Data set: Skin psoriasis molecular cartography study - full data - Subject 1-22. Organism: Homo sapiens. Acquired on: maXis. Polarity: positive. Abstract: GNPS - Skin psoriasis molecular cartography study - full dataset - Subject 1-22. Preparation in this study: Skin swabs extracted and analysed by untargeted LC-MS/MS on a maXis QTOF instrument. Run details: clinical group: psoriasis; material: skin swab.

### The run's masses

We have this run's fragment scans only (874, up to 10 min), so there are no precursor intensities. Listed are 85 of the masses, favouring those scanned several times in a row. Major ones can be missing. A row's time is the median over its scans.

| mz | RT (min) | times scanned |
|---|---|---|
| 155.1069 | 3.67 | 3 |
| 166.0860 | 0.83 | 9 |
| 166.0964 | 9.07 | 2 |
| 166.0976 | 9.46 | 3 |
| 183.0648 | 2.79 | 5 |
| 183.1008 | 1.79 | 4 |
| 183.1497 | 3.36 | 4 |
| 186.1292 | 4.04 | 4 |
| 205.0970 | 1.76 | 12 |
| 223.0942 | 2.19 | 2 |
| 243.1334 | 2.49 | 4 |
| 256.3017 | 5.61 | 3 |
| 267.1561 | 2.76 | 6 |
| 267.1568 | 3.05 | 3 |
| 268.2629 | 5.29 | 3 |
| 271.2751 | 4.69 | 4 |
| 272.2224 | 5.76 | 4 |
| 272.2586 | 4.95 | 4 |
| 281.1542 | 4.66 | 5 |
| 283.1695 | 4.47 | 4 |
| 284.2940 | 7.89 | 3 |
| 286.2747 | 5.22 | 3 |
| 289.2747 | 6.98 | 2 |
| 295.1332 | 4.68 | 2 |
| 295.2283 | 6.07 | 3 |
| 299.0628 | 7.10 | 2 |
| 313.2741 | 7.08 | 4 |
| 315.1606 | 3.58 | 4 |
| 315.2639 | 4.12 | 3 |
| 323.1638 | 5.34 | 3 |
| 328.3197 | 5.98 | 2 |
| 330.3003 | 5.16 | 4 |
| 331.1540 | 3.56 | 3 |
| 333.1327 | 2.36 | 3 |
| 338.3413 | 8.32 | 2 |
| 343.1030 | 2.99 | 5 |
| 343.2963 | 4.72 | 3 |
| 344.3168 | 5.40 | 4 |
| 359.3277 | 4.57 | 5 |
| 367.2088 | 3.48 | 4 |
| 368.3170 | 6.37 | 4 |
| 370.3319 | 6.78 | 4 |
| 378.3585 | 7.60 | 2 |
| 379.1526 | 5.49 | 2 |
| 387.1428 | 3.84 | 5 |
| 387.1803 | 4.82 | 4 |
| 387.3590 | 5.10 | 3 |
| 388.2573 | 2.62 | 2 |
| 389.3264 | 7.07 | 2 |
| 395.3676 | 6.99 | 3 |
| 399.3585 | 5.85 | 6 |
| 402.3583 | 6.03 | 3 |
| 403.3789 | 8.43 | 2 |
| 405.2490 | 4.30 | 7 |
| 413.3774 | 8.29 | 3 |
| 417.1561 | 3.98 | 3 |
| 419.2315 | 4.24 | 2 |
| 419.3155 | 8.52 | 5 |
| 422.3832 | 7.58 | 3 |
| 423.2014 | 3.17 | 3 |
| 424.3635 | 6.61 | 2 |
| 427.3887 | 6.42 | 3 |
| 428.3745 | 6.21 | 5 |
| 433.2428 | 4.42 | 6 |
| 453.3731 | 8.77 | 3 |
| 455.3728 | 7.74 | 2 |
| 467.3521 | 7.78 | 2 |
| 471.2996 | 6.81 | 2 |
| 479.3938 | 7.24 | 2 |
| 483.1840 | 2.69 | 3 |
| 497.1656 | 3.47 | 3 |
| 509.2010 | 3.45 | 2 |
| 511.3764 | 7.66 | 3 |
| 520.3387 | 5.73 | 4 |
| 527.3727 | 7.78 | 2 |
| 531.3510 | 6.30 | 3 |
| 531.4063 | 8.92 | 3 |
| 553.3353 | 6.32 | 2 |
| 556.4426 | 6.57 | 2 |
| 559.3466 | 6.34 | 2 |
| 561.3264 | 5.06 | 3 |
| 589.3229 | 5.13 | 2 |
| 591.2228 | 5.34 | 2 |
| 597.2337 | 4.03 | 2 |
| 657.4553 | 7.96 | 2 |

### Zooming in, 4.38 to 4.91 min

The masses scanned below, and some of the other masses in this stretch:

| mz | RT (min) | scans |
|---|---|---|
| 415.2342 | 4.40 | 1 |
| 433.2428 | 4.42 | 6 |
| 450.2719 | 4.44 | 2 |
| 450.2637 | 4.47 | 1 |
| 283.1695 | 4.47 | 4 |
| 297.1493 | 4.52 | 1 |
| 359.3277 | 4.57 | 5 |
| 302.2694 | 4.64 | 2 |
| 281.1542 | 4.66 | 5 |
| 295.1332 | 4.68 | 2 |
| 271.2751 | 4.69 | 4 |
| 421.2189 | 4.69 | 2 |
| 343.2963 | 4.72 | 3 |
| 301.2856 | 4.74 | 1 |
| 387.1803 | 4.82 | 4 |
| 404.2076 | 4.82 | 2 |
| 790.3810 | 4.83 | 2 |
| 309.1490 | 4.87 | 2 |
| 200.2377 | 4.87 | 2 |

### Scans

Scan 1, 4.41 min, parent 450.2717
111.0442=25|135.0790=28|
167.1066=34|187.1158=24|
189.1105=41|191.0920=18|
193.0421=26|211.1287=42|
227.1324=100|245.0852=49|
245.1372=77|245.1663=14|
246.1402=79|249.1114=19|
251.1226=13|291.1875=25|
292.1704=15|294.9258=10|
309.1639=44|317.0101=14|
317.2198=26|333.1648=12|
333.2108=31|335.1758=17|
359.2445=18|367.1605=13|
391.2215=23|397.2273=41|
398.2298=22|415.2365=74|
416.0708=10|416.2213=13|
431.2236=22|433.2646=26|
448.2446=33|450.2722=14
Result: Ion formula C21H40NO9+; adduct and structure open. A better scan would help confirm this.

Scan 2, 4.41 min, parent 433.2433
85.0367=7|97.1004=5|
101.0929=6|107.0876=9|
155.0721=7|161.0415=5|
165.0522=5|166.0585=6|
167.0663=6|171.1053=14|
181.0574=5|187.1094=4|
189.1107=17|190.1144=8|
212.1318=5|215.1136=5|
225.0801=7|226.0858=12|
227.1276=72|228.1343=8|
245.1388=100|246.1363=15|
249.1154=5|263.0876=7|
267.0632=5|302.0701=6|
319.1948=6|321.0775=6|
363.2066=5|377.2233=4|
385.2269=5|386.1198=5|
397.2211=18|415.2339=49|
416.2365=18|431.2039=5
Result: Best ion formula, uncertain: C21H37O9+.
Peak formulas, by exact mass:
  m/z 415.2339 C21H35O8+ (H2O lost)
  m/z 397.2211 C21H33O7+ (2 H2O lost)
  m/z 245.1388 C12H21O5+
  m/z 227.1276 C12H19O4+
  m/z 189.1107 C9H17O4+
  m/z 97.1004 C7H13+

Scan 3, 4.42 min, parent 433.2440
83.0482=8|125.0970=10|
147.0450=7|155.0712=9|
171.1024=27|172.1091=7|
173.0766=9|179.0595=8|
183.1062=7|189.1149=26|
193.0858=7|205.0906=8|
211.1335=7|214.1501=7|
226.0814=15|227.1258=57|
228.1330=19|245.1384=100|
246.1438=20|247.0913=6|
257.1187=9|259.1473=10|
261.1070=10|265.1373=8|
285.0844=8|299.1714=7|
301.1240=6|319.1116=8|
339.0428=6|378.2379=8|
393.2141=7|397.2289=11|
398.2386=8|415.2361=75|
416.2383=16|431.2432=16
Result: Best ion formula, uncertain: C21H37O9+. A better scan would help confirm this.

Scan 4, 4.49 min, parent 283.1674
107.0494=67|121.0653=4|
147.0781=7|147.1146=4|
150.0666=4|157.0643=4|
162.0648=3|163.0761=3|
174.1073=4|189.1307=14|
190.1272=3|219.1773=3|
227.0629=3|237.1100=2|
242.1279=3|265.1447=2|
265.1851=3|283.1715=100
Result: Candidate ion formulas, none certain: C19H23O2+, score 0.46. Low-mass fragments fit 121.0653 C8H9O+.

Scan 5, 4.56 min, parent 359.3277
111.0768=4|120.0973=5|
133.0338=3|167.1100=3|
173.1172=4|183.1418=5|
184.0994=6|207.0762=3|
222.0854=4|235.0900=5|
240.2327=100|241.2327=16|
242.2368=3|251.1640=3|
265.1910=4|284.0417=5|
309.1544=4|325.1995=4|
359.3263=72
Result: [M]+ of C20H43N2O3; a weak lead is CCCCCCCCCCCC(=O)NCCC[N+](C)(C)CC(O)CO or something close to it. (p = 0.69). Class: Fatty Acyls. A better scan would help confirm this.
Peak formulas, by exact mass:
  m/z 359.3263 C20H43N2O3+ precursor
  m/z 240.2327 C15H30NO+
  m/z 173.1172 C9H17O3+

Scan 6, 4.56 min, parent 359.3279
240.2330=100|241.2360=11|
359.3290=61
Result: [M]+ of C20H43N2O3; a weak lead is CCCCCCCCCCCC(=O)NCCC[N+](C)(C)CC(O)CO or something close to it. A better scan would help confirm this. (p = 0.70).
Peak formulas, by exact mass:
  m/z 359.3290 C20H43N2O3+ precursor
  m/z 240.2330 C15H30NO+

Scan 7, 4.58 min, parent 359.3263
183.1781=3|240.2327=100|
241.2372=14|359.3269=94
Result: Best ion formula, uncertain: C20H43N2O3+. A better scan would help confirm this. (p = 0.79).
Peak formulas, by exact mass:
  m/z 359.3269 C20H43N2O3+ precursor
  m/z 240.2327 C15H30NO+

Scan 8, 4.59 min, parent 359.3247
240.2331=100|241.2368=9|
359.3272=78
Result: [M]+ of C20H43N2O3; a weak lead is CCCCCCCCCCCC(=O)NCCC[N+](C)(C)CC(O)CO or something close to it. A better scan would help confirm this. (p = 0.68).
Peak formulas, by exact mass:
  m/z 359.3272 C20H43N2O3+ precursor
  m/z 240.2331 C15H30NO+

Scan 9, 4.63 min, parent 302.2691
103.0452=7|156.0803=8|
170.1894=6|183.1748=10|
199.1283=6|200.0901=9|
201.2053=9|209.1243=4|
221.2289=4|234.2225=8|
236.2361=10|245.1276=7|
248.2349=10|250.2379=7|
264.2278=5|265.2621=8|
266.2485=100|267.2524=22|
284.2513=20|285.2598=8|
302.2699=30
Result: Likely formula C17H35NO3 ([M+H]+, ion C17H36NO3+). (p = 0.71).
Candidates for C17H35NO3 [M+H]+, with the chance of each:
  2-(1-hydroxytridecyl)pyrrolidine-3,4-diol, CCCCCCCCCCCCC(O)C1NCC(O)C1O (0.12)
  2-(hydroxymethyl)-6-undecylpiperidine-3,4-diol, CCCCCCCCCCCC1CC(O)C(O)C(CO)N1 (0.07)
  2-dodecyl-5-(hydroxymethyl)pyrrolidine-3,4-diol, CCCCCCCCCCCCC1NC(CO)C(O)C1O (0.06)
  not listed (0.75)
Peak formulas, by exact mass:
  m/z 302.2699 C17H36NO3+ precursor
  m/z 266.2485 C17H32NO+ (2 H2O lost)
  m/z 236.2361 C16H30N+
  m/z 234.2225 C16H28N+
  m/z 183.1748 C12H23O+
  m/z 170.1894 C11H24N+

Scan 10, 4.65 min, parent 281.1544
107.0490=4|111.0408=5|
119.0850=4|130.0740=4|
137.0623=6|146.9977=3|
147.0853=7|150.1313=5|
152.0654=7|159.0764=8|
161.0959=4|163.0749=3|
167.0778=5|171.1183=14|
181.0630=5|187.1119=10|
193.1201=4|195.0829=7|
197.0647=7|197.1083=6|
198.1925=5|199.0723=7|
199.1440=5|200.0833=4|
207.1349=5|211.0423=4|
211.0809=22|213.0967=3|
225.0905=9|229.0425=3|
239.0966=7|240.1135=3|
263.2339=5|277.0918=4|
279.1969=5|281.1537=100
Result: Best ion formula, uncertain: C19H21O2+.

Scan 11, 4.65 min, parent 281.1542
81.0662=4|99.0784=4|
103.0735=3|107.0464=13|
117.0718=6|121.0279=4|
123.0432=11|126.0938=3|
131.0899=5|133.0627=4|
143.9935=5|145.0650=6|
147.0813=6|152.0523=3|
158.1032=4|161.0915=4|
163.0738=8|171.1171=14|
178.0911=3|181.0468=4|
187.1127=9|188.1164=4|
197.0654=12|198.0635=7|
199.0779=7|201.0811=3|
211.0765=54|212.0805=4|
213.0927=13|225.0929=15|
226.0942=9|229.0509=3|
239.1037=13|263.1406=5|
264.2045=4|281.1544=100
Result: Ion formula C19H21O2+; adduct and structure open.

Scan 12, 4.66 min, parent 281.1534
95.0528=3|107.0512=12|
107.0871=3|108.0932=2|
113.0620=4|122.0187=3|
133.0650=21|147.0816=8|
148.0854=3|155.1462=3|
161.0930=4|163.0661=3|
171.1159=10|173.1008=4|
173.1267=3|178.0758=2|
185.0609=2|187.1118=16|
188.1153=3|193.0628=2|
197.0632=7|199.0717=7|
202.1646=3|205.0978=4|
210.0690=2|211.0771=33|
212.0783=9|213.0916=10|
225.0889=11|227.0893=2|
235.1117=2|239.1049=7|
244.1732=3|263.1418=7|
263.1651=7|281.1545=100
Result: Ion formula C19H21O2+; adduct and structure open.

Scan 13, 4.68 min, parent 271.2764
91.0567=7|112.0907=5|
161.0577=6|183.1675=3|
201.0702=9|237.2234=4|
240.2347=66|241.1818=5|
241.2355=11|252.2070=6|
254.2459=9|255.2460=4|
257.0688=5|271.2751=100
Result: Best ion formula, uncertain: C16H35N2O+. A better scan would help confirm this.

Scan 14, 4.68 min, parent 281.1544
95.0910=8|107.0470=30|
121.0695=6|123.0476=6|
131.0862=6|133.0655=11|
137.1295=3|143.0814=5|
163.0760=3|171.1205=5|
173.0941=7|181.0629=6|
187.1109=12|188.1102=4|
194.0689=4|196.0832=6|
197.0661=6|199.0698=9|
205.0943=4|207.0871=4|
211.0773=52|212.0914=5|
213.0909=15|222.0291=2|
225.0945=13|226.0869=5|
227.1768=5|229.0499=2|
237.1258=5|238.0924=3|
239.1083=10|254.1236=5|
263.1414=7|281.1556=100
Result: Ion formula C19H21O2+; adduct and structure open. A better scan would help confirm this.

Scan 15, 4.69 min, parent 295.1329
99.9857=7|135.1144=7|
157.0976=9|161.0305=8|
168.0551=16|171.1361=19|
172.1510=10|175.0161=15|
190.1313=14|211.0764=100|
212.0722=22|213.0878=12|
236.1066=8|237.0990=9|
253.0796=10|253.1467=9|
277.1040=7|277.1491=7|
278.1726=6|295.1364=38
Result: Best ion formula, uncertain: C19H19O3+. Possibly formed in the source. (p = 0.64).
Peak formulas, by exact mass:
  m/z 211.0764 C14H11O2+ (C5H8O lost)

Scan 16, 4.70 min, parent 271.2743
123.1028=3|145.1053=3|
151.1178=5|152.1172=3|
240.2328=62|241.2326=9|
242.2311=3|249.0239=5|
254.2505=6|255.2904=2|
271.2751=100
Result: [M+H]+ of C16H34N2O; a weak lead is putrescine-C12:0, CCCCCCCCCCCC(=O)NCCCCN or something close to it. A better scan would help confirm this. (p = 0.69).
Peak formulas, by exact mass:
  m/z 271.2751 C16H35N2O+ precursor
  m/z 240.2328 C15H30NO+ (CH5N lost)

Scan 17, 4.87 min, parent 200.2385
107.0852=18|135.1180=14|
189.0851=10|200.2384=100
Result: Ion formula C13H30N+; adduct and structure open. A better scan would help confirm this.

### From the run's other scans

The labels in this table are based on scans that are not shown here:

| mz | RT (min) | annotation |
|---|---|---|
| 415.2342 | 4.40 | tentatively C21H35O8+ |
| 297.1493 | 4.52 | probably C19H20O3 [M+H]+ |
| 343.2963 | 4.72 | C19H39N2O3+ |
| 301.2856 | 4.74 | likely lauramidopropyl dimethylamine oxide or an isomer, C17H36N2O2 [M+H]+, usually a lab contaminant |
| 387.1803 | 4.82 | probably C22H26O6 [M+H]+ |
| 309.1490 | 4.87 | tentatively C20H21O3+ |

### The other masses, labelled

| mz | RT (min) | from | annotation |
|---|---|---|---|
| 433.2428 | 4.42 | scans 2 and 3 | tentatively C21H37O9+ |
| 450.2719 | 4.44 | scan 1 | probably C21H40NO9+ |
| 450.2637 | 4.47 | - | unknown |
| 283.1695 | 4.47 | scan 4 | unknown |
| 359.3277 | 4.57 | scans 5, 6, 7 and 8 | tentatively CCCCCCCCCCCC(=O)NCCC[N+](C)(C)CC(O)CO or an isomer, C20H43N2O3 [M]+, usually a lab contaminant |
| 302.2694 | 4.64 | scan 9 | probably C17H35NO3 [M+H]+ |
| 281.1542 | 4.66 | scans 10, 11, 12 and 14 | tentatively C19H21O2+ |
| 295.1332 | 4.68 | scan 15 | tentatively C19H19O3+ |
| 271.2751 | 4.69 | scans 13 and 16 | tentatively putrescine-C12:0 or an isomer, C16H34N2O [M+H]+ |
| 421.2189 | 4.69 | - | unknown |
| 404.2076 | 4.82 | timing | probably [M+NH4]+ of the molecule that gives 387.1803 (C22H26O6) |
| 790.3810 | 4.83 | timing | probably [2M+NH4]+ of the molecule that gives 387.1803 (C22H26O6) |
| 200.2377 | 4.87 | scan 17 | probably C13H30N+ |

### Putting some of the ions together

- At 4.82 min, 3 masses probably come from one molecule, C22H26O6: 387.1803 [M+H]+, 404.2076 [M+NH4]+ and 790.3810 [2M+NH4]+.